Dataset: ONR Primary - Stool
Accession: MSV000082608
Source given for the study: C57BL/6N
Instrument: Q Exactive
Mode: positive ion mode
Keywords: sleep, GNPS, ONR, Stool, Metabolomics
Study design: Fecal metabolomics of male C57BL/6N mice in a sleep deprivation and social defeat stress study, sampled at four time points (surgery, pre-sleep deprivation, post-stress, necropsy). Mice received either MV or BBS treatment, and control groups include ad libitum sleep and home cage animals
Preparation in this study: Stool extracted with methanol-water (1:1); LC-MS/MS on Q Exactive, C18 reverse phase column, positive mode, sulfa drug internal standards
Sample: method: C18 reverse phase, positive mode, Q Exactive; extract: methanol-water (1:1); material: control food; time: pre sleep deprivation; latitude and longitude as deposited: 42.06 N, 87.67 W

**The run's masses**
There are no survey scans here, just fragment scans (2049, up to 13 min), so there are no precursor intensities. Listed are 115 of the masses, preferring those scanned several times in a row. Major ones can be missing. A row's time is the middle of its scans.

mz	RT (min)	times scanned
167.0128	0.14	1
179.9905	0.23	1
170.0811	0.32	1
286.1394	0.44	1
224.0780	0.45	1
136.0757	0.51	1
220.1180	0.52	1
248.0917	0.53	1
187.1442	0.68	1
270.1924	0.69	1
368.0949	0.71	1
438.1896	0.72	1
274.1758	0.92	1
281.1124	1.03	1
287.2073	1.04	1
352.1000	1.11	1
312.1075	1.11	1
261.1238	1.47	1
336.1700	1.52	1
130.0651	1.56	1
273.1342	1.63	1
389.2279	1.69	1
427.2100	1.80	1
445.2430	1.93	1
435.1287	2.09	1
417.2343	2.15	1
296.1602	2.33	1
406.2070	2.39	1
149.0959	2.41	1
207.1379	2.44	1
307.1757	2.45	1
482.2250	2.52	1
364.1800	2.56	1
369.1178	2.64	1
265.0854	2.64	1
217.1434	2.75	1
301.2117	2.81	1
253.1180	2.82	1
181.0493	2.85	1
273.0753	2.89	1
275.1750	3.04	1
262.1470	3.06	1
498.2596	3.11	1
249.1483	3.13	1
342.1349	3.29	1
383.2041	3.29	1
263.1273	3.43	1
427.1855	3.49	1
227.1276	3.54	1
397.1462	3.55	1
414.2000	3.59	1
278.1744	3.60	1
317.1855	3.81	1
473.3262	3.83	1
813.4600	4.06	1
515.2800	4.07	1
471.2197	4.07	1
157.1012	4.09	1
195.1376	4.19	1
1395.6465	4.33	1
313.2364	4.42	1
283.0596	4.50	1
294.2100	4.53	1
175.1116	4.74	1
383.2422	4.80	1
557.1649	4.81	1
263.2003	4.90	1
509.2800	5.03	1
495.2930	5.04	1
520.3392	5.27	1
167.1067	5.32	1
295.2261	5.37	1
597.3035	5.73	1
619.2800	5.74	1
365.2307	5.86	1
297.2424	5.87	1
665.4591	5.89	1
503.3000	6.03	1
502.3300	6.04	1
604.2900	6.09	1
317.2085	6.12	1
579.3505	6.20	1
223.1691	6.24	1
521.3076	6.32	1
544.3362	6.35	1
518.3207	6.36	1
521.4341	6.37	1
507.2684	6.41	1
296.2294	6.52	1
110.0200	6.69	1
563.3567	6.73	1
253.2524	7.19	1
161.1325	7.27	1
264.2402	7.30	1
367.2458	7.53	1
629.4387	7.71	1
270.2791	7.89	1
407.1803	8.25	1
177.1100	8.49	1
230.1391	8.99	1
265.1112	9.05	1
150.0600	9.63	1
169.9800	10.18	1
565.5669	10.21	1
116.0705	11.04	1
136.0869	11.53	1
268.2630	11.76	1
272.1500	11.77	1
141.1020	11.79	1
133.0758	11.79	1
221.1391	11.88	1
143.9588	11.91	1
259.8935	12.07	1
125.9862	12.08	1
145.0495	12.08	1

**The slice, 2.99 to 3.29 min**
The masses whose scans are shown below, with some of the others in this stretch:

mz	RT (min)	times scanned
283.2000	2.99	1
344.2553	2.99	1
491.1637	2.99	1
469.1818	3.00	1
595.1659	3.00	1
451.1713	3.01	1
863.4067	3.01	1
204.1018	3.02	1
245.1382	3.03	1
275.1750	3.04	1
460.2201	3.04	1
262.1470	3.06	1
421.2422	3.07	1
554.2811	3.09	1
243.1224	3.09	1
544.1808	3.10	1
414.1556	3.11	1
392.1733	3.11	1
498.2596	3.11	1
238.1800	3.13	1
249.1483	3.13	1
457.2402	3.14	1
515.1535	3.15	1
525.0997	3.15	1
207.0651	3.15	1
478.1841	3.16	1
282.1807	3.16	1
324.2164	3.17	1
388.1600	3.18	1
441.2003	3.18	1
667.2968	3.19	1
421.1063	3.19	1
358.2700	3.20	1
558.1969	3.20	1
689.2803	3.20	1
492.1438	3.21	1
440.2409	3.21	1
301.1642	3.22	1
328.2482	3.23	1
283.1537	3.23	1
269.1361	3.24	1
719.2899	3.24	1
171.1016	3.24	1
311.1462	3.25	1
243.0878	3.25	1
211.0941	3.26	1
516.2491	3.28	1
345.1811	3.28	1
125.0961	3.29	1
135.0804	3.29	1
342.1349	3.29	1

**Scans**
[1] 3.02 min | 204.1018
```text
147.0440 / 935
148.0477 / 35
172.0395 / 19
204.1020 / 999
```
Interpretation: Composition C12H14NO2+; not identified further. Confidence 0.99.
Peak assignments: 204.1020: precursor; 147.0440: C9H7O2+ loss of C3H7N

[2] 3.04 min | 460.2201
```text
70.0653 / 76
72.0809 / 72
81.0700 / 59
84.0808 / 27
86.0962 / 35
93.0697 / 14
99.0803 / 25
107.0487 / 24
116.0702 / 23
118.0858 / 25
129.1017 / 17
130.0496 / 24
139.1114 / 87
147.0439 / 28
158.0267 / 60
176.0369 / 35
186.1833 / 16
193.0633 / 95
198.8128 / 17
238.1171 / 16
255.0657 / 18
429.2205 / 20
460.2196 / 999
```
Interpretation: Ion formula probably C25H31N3NaO4+. A better scan would help confirm this. Confidence 0.79.
Peak assignments: 460.2196: precursor; 255.0657: C15H11O4+; 193.0633: C12H7N3+•; 147.0439: C9H7O2+; 139.1114: C9H15O+; 130.0496: C5H8NO3+; 129.1017: C6H13N2O+; 118.0858: C5H12NO2+; 116.0702: C5H10NO2+; 107.0487: C7H7O+; 99.0803: C6H11O+; 93.0697: C7H9+; 86.0962: C5H12N+; 84.0808: C5H10N+; 81.0700: C6H9+; 72.0809: C4H10N+; 70.0653: C4H8N+
Candidates for C25H31N3O4 [M+Na]+, with the chance of each: 10% Dicoumaroyl Spermidine, O=C(C=Cc1ccc(O)cc1)NCCCCNCCCNC(=O)C=Cc1ccc(O)cc1; 9% O=C1CC(c2ccc(O)cc2)NCCCN(C(=O)C=Cc2ccc(O)cc2)CCCCN1; 6% Lunarine, O=C1CCC23C=CC(=O)NCCCCNCCCNC(=O)C=Cc4ccc(c2c4)OC3C1; 75% not listed

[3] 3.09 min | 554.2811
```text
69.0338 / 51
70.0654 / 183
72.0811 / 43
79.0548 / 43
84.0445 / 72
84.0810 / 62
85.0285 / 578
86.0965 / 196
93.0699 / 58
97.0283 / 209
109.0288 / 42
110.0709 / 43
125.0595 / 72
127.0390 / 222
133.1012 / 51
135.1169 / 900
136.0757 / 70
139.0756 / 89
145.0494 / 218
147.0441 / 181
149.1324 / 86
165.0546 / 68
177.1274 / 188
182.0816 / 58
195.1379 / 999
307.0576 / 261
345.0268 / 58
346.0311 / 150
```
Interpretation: Ion C24H44NO13+, likely [M+NH4]+ of C24H40O13; structure open. Confidence 0.93.
Peak assignments: 195.1379: C12H19O2+; 182.0816: C9H12NO3+; 177.1274: C12H17O+; 165.0546: C9H9O3+; 149.1324: C11H17+; 147.0441: C9H7O2+; 145.0494: C6H9O4+; 139.0756: C8H11O2+; 135.1169: C10H15+; 133.1012: C10H13+; 127.0390: C6H7O3+; 125.0595: C7H9O2+; 109.0288: C6H5O2+; 97.0283: C5H5O2+; 93.0699: C7H9+; 85.0285: C4H5O2+; 79.0548: C6H7+; 69.0338: C4H5O+

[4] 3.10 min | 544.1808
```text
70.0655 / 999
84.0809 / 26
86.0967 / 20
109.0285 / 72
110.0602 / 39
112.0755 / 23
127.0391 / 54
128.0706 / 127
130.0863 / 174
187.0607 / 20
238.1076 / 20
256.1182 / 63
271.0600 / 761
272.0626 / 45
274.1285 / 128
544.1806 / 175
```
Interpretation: Composition C27H30NO11+; not identified further. Confidence 0.97.
Peak assignments: 544.1806: precursor; 274.1285: C12H20NO6+; 271.0600: C15H11O5+; 256.1182: C12H18NO5+; 130.0863: C6H12NO2+; 128.0706: C6H10NO2+; 127.0391: C6H7O3+; 109.0285: C6H5O2+; 70.0655: C4H8N+

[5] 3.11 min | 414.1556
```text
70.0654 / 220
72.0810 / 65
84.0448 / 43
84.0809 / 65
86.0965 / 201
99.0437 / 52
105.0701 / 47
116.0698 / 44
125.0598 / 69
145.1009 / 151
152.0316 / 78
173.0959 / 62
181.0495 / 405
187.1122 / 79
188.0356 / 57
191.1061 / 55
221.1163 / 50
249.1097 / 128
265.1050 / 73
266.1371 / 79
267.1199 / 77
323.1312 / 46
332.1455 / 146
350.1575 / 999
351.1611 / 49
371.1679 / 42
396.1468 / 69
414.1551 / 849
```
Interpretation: Low-mass fragments fit 145.1009 C11H13+, 125.0598 C7H9O2+, 86.0965 C5H12N+, 84.0809 C5H10N+, 72.0810 C4H10N+, 70.0654 C4H8N+. Commonly read as 86.0965 (leucine or isoleucine immonium), 70.0654 (proline immonium), though other structures fit. Ranked ion formulas (unconfirmed): C17H29NNaO7S+ 0.23. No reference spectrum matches.

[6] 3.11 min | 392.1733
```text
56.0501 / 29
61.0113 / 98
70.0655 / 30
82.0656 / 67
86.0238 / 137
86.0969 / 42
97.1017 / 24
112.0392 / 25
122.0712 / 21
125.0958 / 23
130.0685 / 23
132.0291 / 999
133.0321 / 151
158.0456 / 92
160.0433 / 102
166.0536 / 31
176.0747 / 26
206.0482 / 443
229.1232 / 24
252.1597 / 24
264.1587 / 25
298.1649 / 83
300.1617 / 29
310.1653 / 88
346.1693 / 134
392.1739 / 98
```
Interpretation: Ion formula probably C17H30NO7S+. Confidence 0.54.
Peak assignments: 392.1739: precursor; 346.1693: C16H28NO5S+ loss of CH2O2; 310.1653: C16H24NO5+; 298.1649: C15H24NO5+ loss of C2H6O2S; 206.0482: C7H12NO4S+ loss of C10H18O3; 160.0433: C6H10NO2S+; 158.0456: C6H8NO4+; 132.0291: C4H6NO4+; 86.0969: C5H12N+; 86.0238: C3H4NO2+; 82.0656: C5H8N+; 61.0113: C2H5S+

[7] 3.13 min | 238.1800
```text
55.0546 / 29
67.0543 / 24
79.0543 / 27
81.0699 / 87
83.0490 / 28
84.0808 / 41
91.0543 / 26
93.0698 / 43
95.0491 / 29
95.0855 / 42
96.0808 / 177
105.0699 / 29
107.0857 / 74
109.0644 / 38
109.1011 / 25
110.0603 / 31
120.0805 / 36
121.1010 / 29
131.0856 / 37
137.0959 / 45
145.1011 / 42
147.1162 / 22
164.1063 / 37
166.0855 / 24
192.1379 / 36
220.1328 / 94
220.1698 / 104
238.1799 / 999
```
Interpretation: Composition C14H24NO2+; not identified further. Confidence 0.95.
Peak assignments: 238.1799: precursor; 220.1698: C14H22NO+ loss of H2O; 192.1379: C12H18NO+ loss of C2H6O; 166.0855: C9H12NO2+ loss of C5H12; 164.1063: C10H14NO+ loss of C4H10O; 147.1162: C11H15+ loss of C3H9NO2; 145.1011: C11H13+; 137.0959: C9H13O+ loss of C5H11NO; 121.1010: C9H13+ loss of C5H11NO2; 120.0805: C8H10N+ loss of C6H14O2; 110.0603: C6H8NO+ loss of C8H16O; 109.1011: C8H13+ loss of C6H11NO2; 109.0644: C7H9O+ loss of C7H15NO; 107.0857: C8H11+ loss of C6H13NO2; 105.0699: C8H9+ loss of C6H15NO2; 96.0808: C6H10N+ loss of C8H14O2; 95.0855: C7H11+ loss of C7H13NO2; 95.0491: C6H7O+ loss of C8H17NO; 93.0698: C7H9+ loss of C7H15NO2; 91.0543: C7H7+ loss of C7H17NO2; 84.0808: C5H10N+ loss of C9H14O2; 83.0490: C5H7O+ loss of C9H17NO; 81.0699: C6H9+ loss of C8H15NO2; 79.0543: C6H7+ loss of C8H17NO2; 67.0543: C5H7+ loss of C9H17NO2; 55.0546: C4H7+ loss of C10H17NO2

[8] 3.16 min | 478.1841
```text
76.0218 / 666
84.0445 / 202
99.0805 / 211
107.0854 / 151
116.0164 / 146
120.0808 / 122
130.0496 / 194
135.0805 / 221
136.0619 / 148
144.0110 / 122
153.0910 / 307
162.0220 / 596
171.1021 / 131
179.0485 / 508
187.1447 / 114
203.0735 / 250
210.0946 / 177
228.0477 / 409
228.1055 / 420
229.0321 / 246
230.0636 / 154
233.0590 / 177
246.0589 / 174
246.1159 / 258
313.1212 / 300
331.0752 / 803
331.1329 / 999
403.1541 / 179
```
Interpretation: Ion C19H32N3O9S+, likely [M+H]+ of C19H31N3O9S; structure open. Confidence 0.91. Class: Carboxylic acids and derivatives.
Peak assignments: 403.1541: C17H27N2O7S+ loss of C2H5NO2; 331.1329: C14H23N2O5S+ loss of C5H9NO4; 331.0752: C16H15N2O4S+; 313.1212: C14H21N2O4S+ loss of C5H11NO5; 246.1159: C11H20NO3S+; 246.0589: C13H12NO2S+; 230.0636: C13H12NOS+; 229.0321: C13H9O2S+; 228.1055: C11H18NO2S+; 228.0477: C13H10NOS+; 210.0946: C11H16NOS+; 203.0735: C9H15O3S+; 187.1447: C9H19N2O2+; 171.1021: C9H15O3+; 162.0220: C5H8NO3S+; 153.0910: C9H13O2+; 144.0110: C5H6NO2S+; 135.0805: C9H11O+; 130.0496: C5H8NO3+; 120.0808: C8H10N+; 116.0164: C4H6NOS+; 107.0854: C8H11+; 99.0805: C6H11O+; 84.0445: C4H6NO+; 76.0218: C2H6NS+
Candidates for C19H31N3O9S [M+H]+, with the chance of each: 6% CCCCCC(=O)CC(SCC(NC(=O)CCC(N)C(=O)O)C(=O)NCC(=O)O)C(=O)O (in silico); 4% CCCCCC(=O)C(CC(=O)O)SCC(NC(=O)CCC(N)C(=O)O)C(=O)NCC(=O)O (in silico); 90% not listed

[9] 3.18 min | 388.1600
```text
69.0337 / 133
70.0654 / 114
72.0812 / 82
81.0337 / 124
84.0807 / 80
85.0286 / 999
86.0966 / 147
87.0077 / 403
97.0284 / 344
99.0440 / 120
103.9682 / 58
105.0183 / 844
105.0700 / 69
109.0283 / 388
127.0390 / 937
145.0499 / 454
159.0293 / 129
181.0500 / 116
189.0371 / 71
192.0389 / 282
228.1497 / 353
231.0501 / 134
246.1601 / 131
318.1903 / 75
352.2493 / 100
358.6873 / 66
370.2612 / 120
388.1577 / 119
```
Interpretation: Ion C17H26NO9+, likely [M+NH4]+ of C17H22O9; structure open. Confidence 0.96. Class: Organooxygen compounds.
Peak assignments: 388.1577: precursor; 231.0501: C9H11O7+ loss of C8H15NO2; 181.0500: C9H9O4+; 159.0293: C6H7O5+; 145.0499: C6H9O4+; 127.0390: C6H7O3+; 109.0283: C6H5O2+; 105.0700: C8H9+; 105.0183: C3H5O4+; 99.0440: C5H7O2+; 97.0284: C5H5O2+; 87.0077: C3H3O3+; 85.0286: C4H5O2+; 81.0337: C5H5O+; 69.0337: C4H5O+
Candidates for C17H22O9 [M+NH4]+, with the chance of each: 15% O=C(O)CC(=O)OCC1OC(OCCc2ccccc2)C(O)C(O)C1O (in silico); 85% not listed

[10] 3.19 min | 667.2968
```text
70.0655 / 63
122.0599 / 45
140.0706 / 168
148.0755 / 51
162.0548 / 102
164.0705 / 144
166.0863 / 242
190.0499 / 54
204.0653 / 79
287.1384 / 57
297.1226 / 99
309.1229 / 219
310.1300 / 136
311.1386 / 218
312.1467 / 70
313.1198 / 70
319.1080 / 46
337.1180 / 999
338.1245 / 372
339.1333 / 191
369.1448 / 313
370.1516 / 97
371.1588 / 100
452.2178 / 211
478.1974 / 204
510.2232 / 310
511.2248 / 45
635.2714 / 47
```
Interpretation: Ion C34H43N4O10+, likely [M+H]+ of C34H42N4O10; structure open. Confidence 0.70.
Peak assignments: 635.2714: C33H39N4O9+ loss of CH4O; 510.2232: C27H32N3O7+ loss of C7H11NO3; 478.1974: C26H28N3O6+ loss of C8H15NO4; 452.2178: C25H30N3O5+; 371.1588: C20H23N2O5+; 369.1448: C20H21N2O5+; 339.1333: C19H19N2O4+; 338.1245: C16H20NO7+; 337.1180: C19H17N2O4+; 319.1080: C19H15N2O3+; 311.1386: C18H19N2O3+; 310.1300: C18H18N2O3+•; 309.1229: C18H17N2O3+; 297.1226: C17H17N2O3+; 287.1384: C16H19N2O3+; 204.0653: C11H10NO3+; 190.0499: C10H8NO3+; 166.0863: C9H12NO2+; 164.0705: C9H10NO2+; 162.0548: C9H8NO2+; 148.0755: C9H10NO+; 140.0706: C7H10NO2+; 122.0599: C7H8NO+; 70.0655: C4H8N+

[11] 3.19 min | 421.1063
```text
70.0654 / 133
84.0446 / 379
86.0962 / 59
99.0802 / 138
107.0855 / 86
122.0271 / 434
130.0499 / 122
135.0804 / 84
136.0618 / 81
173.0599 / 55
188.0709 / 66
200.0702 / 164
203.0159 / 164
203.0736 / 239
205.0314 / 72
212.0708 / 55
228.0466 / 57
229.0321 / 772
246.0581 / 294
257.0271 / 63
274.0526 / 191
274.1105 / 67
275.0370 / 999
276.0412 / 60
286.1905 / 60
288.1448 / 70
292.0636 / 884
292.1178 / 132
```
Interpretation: Ion C19H21N2O7S+, likely [M+H]+ of C19H20N2O7S; structure open. Confidence 0.85. Class: Carboxylic acids and derivatives.
Peak assignments: 292.1178: C15H18NO5+ loss of C4H3NO2S; 292.0636: C14H14NO4S+ loss of C5H7NO3; 275.0370: C14H11O4S+ loss of C5H10N2O3; 274.0526: C14H12NO3S+ loss of C5H9NO4; 257.0271: C14H9O3S+ loss of C5H12N2O4; 246.0581: C13H12NO2S+ loss of C6H9NO5; 229.0321: C13H9O2S+ loss of C6H12N2O5; 228.0466: C13H10NOS+ loss of C6H11NO6; 212.0708: C13H10NO2+; 205.0314: C11H9O2S+; 203.0736: C9H15O3S+; 203.0159: C11H7O2S+; 200.0702: C12H10NO2+; 188.0709: C11H10NO2+; 173.0599: C11H9O2+; 135.0804: C9H11O+; 130.0499: C5H8NO3+; 122.0271: C3H8NO2S+; 107.0855: C8H11+; 99.0802: C6H11O+; 86.0962: C5H12N+; 84.0446: C4H6NO+; 70.0654: C4H8N+
Candidates for C19H20N2O7S [M+H]+, with the chance of each: 15% CC1=C(SCC(NC(=O)CCC(N)C(=O)O)C(=O)O)C(=O)c2ccccc2C1=O (in silico); 3% NC(CCC(=O)SCC(N=Cc1cc(O)c2ccccc2c1O)C(=O)O)C(=O)O (in silico); 3% NC(CCC(=O)NC(CSCC1=CC(=O)c2ccccc2C1=O)C(=O)O)C(=O)O (in silico); 79% not listed

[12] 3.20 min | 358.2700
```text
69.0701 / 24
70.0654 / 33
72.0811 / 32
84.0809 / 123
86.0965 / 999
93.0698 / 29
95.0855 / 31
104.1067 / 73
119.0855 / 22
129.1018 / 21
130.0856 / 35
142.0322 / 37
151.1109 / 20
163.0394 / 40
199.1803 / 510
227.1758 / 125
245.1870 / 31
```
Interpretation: Ion C18H36N3O4+, likely [M+H]+ of C18H35N3O4; structure open. Confidence 0.96.
Peak assignments: 227.1758: C12H23N2O2+ loss of C6H13NO2; 199.1803: C11H23N2O+ loss of C7H13NO3; 163.0394: C9H7O3+; 104.1067: C5H14NO+; 86.0965: C5H12N+; 84.0809: C5H10N+
Candidates for C18H35N3O4 [M+H]+, with the chance of each: 15% Leu-leu-leu, CC(C)CC(N)C(=O)NC(CC(C)C)C(=O)NC(CC(C)C)C(=O)O; 4% Ile-Ile-Ile, CCC(C)C(N)C(=O)NC(C(=O)NC(C(=O)O)C(C)CC)C(C)CC; 81% not listed

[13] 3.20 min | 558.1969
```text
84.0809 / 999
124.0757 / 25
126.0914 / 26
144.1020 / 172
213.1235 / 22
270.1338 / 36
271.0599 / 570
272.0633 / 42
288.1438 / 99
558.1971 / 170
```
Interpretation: Low-mass fragments fit 144.1020 C7H14NO2+, 84.0809 C5H10N+. Commonly read as 84.0809 (lysine or pipecolate immonium), though other structures fit. No confident formula. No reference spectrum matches.

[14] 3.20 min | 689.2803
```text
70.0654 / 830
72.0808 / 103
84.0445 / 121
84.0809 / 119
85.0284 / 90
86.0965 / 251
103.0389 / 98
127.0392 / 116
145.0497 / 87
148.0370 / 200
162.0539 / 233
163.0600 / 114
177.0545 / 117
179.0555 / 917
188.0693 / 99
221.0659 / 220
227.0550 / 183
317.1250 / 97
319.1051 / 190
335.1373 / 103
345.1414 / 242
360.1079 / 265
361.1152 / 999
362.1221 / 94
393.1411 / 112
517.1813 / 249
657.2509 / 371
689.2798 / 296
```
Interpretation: Appears at about the same time as scan 10, and the two masses fit one molecule, C34H42N4O10, as [M+H]+ there and [M+Na]+ here. That would make the ion C34H42N4NaO10+.
Peak assignments: 689.2798: precursor; 657.2509: C33H38N4NaO9+ loss of CH4O; 360.1079: C18H18NO7+; 335.1373: C18H20N2NaO3+; 319.1051: C17H16N2NaO3+; 227.0550: C10H11O6+; 177.0545: C10H9O3+; 148.0370: C6H7NNaO2+; 145.0497: C6H9O4+; 127.0392: C6H7O3+; 103.0389: C4H7O3+; 86.0965: C5H12N+; 85.0284: C4H5O2+; 84.0809: C5H10N+; 84.0445: C4H6NO+; 72.0808: C4H10N+; 70.0654: C4H8N+

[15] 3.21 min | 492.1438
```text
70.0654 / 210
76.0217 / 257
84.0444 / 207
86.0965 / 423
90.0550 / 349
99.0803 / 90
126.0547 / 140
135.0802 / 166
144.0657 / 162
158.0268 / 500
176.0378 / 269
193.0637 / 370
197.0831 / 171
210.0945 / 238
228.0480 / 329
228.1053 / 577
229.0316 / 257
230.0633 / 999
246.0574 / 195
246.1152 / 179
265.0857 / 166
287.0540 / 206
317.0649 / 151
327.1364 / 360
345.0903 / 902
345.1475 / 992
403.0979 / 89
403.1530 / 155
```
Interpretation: Reads as metal adduct ion. Confidence 0.52.

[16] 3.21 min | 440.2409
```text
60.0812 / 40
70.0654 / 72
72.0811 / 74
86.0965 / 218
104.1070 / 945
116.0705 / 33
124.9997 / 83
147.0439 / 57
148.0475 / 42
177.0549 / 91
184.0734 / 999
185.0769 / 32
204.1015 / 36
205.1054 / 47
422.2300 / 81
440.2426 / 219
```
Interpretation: Tentatively the lipid PC 11:0 (C19H38NO8P, [M+H]+). Confidence 0.92.
Peak assignments: 440.2426: precursor; 422.2300: C19H37NO7P+ loss of H2O; 184.0734: C5H15NO4P+; 177.0549: C10H9O3+; 147.0439: C9H7O2+; 124.9997: C2H6O4P+; 104.1070: C5H14NO+; 86.0965: C5H12N+; 72.0811: C4H10N+; 70.0654: C4H8N+; 60.0812: C3H10N+

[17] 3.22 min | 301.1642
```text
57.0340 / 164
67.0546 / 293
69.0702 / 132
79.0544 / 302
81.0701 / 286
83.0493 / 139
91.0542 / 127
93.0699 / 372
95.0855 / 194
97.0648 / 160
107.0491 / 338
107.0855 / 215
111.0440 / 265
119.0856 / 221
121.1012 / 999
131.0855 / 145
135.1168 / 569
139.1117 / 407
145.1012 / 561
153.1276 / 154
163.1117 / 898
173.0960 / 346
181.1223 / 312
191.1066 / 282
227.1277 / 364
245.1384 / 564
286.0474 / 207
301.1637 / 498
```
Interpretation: Composition C15H25O6+; not identified further. Confidence 0.99.
Peak assignments: 301.1637: precursor; 245.1384: C12H21O5+ loss of C3H4O; 227.1277: C12H19O4+ loss of C3H6O2; 191.1066: C12H15O2+; 181.1223: C11H17O2+ loss of C4H8O4; 173.0960: C12H13O+; 163.1117: C11H15O+ loss of C4H10O5; 153.1276: C10H17O+ loss of C5H8O5; 145.1012: C11H13+; 139.1117: C9H15O+ loss of C6H10O5; 135.1168: C10H15+ loss of C5H10O6; 131.0855: C10H11+; 121.1012: C9H13+ loss of C6H12O6; 119.0856: C9H11+ loss of C6H14O6; 111.0440: C6H7O2+ loss of C9H18O4; 107.0855: C8H11+ loss of C7H14O6; 107.0491: C7H7O+ loss of C8H18O5; 97.0648: C6H9O+; 95.0855: C7H11+; 93.0699: C7H9+; 91.0542: C7H7+; 83.0493: C5H7O+; 81.0701: C6H9+; 79.0544: C6H7+; 69.0702: C5H9+; 67.0546: C5H7+; 57.0340: C3H5O+

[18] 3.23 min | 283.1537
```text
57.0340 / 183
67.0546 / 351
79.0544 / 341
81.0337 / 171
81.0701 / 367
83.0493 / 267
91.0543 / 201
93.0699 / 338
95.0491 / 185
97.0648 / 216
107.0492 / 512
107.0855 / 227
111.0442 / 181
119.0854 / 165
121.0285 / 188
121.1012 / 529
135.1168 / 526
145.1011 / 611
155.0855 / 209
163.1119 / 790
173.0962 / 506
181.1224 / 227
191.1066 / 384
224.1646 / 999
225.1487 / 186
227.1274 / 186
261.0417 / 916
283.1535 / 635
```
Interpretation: Neutral losses: C6H10O5 to 121.1012. Low-mass fragments fit 163.1119 C11H15O+, 145.1011 C11H13+, 135.1168 C10H15+, 121.1012 C9H13+, 119.0854 C9H11+, 111.0442 C6H7O2+, 107.0855 C8H11+, 107.0492 C7H7O+, 97.0648 C6H9O+, 95.0491 C6H7O+, 93.0699 C7H9+, 91.0543 C7H7+, 83.0493 C5H7O+, 81.0701 C6H9+, 81.0337 C5H5O+, 79.0544 C6H7+, 67.0546 C5H7+, 57.0340 C3H5O+. Commonly read as 91.0543 (benzyl or tropylium), though other structures fit. No confident formula. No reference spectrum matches.

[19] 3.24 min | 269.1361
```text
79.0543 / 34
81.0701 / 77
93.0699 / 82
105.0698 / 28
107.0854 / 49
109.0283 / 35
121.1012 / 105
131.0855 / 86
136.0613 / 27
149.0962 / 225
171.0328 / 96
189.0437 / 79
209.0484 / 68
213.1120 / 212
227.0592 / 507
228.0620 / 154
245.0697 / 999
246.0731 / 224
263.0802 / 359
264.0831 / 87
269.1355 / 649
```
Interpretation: Low-mass fragments fit 131.0855 C10H11+, 93.0699 C7H9+, 81.0701 C6H9+. No confident formula. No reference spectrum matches.

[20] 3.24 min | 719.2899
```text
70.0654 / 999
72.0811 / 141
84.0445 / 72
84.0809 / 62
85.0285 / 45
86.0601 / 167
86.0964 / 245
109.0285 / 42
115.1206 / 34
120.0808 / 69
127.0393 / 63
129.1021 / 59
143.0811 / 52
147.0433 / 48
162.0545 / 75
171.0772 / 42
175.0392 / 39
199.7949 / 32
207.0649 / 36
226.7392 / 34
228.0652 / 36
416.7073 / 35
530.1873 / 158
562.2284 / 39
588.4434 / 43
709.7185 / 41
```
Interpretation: Low-mass fragments fit 143.0811 C6H11N2O2+, 129.1021 C6H13N2O+, 127.0393 C6H7O3+, 120.0808 C8H10N+, 86.0964 C5H12N+, 86.0601 C4H8NO+, 84.0809 C5H10N+, 84.0445 C4H6NO+, 72.0811 C4H10N+, 70.0654 C4H8N+. Commonly read as 86.0964 (leucine or isoleucine immonium), 70.0654 (proline immonium), though other structures fit. No confident formula. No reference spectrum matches.

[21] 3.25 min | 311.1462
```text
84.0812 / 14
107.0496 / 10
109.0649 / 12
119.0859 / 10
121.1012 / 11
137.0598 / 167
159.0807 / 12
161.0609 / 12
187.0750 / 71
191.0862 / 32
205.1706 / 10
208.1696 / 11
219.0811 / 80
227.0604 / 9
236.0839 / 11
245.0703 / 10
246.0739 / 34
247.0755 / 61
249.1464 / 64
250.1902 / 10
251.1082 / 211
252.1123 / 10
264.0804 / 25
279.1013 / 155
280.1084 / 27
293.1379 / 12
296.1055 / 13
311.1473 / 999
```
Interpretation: Ion C14H24NaO6+, likely [M+Na]+ of C14H24O6; structure open.

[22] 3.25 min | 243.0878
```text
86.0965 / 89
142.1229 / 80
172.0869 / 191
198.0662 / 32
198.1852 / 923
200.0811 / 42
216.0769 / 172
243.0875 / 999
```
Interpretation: Likely lumichrome, Cc1cc2nc3[nH]c(=O)[nH]c(=O)c3nc2cc1C (C12H10N4O2, [M+H]+).

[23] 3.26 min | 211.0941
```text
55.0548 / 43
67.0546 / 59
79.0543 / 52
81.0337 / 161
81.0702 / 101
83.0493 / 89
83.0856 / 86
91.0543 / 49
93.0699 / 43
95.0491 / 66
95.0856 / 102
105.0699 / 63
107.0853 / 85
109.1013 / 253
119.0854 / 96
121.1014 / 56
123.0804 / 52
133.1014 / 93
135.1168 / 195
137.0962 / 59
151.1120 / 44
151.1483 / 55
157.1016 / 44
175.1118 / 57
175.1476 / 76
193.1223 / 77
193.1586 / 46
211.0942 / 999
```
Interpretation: Ion C9H16NaO4+, likely [M+Na]+ of C9H16O4; structure open. Confidence 0.81.
Peak assignments: 211.0942: precursor; 137.0962: C9H13O+; 123.0804: C8H11O+; 119.0854: C9H11+; 109.1013: C8H13+ loss of CH3NaO4; 107.0853: C8H11+; 105.0699: C8H9+; 95.0856: C7H11+ loss of C2H5NaO4; 95.0491: C6H7O+; 93.0699: C7H9+; 91.0543: C7H7+; 83.0856: C6H11+ loss of C3H5NaO4; 83.0493: C5H7O+ loss of C4H9NaO3; 81.0702: C6H9+ loss of C3H7NaO4; 81.0337: C5H5O+; 79.0543: C6H7+; 67.0546: C5H7+ loss of C4H9NaO4; 55.0548: C4H7+ loss of C5H9NaO4
Candidates for C9H16O4 [M+Na]+, with the chance of each: 11% Azelaic acid, O=C(O)CCCCCCCC(=O)O; 4% 4,6-dihydroxy-3,5,7-trimethyloxepan-2-one, CC1OC(=O)C(C)C(O)C(C)C1O; 85% not listed

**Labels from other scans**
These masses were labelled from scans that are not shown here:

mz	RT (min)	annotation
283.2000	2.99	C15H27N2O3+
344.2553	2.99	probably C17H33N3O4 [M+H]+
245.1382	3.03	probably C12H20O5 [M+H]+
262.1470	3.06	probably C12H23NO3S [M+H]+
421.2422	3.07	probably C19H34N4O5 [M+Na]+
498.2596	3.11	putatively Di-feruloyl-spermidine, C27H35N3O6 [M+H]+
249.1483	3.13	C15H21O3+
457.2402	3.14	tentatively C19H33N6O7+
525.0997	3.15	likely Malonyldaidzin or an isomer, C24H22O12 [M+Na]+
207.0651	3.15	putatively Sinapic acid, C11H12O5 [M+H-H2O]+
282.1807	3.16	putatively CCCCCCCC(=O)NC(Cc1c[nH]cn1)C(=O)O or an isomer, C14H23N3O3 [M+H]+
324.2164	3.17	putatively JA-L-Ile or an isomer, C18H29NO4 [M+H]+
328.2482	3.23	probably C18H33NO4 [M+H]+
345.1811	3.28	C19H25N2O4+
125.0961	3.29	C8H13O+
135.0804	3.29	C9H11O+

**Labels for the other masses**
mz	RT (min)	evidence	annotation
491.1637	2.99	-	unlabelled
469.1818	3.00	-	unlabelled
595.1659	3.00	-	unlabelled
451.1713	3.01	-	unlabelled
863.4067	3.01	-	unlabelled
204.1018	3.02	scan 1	C12H14NO2+
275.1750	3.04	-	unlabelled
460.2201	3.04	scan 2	tentatively C25H31N3NaO4+
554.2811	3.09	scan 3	probably C24H40O13 [M+NH4]+
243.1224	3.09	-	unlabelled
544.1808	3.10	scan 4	C27H30NO11+
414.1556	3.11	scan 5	unlabelled
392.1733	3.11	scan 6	tentatively C17H30NO7S+
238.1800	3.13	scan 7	C14H24NO2+
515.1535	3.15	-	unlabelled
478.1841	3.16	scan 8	probably C19H31N3O9S [M+H]+
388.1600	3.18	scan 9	probably C17H22O9 [M+NH4]+
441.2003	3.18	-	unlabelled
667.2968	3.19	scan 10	probably C34H42N4O10 [M+H]+
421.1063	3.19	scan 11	probably C19H20N2O7S [M+H]+
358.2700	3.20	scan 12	probably C18H35N3O4 [M+H]+
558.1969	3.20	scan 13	unlabelled
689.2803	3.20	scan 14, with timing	probably [M+Na]+ of the molecule that gives 667.2968 (C34H42N4O10)
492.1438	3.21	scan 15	probably a metal adduct ion
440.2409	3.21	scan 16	tentatively PC 11:0, C19H38NO8P [M+H]+
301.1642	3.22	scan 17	C15H25O6+
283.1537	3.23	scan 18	unlabelled
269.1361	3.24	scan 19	unlabelled
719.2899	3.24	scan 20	unlabelled
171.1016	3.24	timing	probably [M+H-H2O]+ of the molecule that gives 211.0941 (C9H16O4)
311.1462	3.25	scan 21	probably C14H24O6 [M+Na]+
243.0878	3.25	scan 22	likely lumichrome, C12H10N4O2 [M+H]+
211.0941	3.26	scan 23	probably C9H16O4 [M+Na]+
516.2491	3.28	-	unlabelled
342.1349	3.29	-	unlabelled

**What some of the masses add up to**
- At 3.19 min, 2 masses probably come from one molecule, C34H42N4O10: 667.2968 [M+H]+ and 689.2803 [M+Na]+.
- At 3.26 min, 2 masses probably come from one molecule, C9H16O4: 211.0941 [M+Na]+ and 171.1016 [M+H-H2O]+.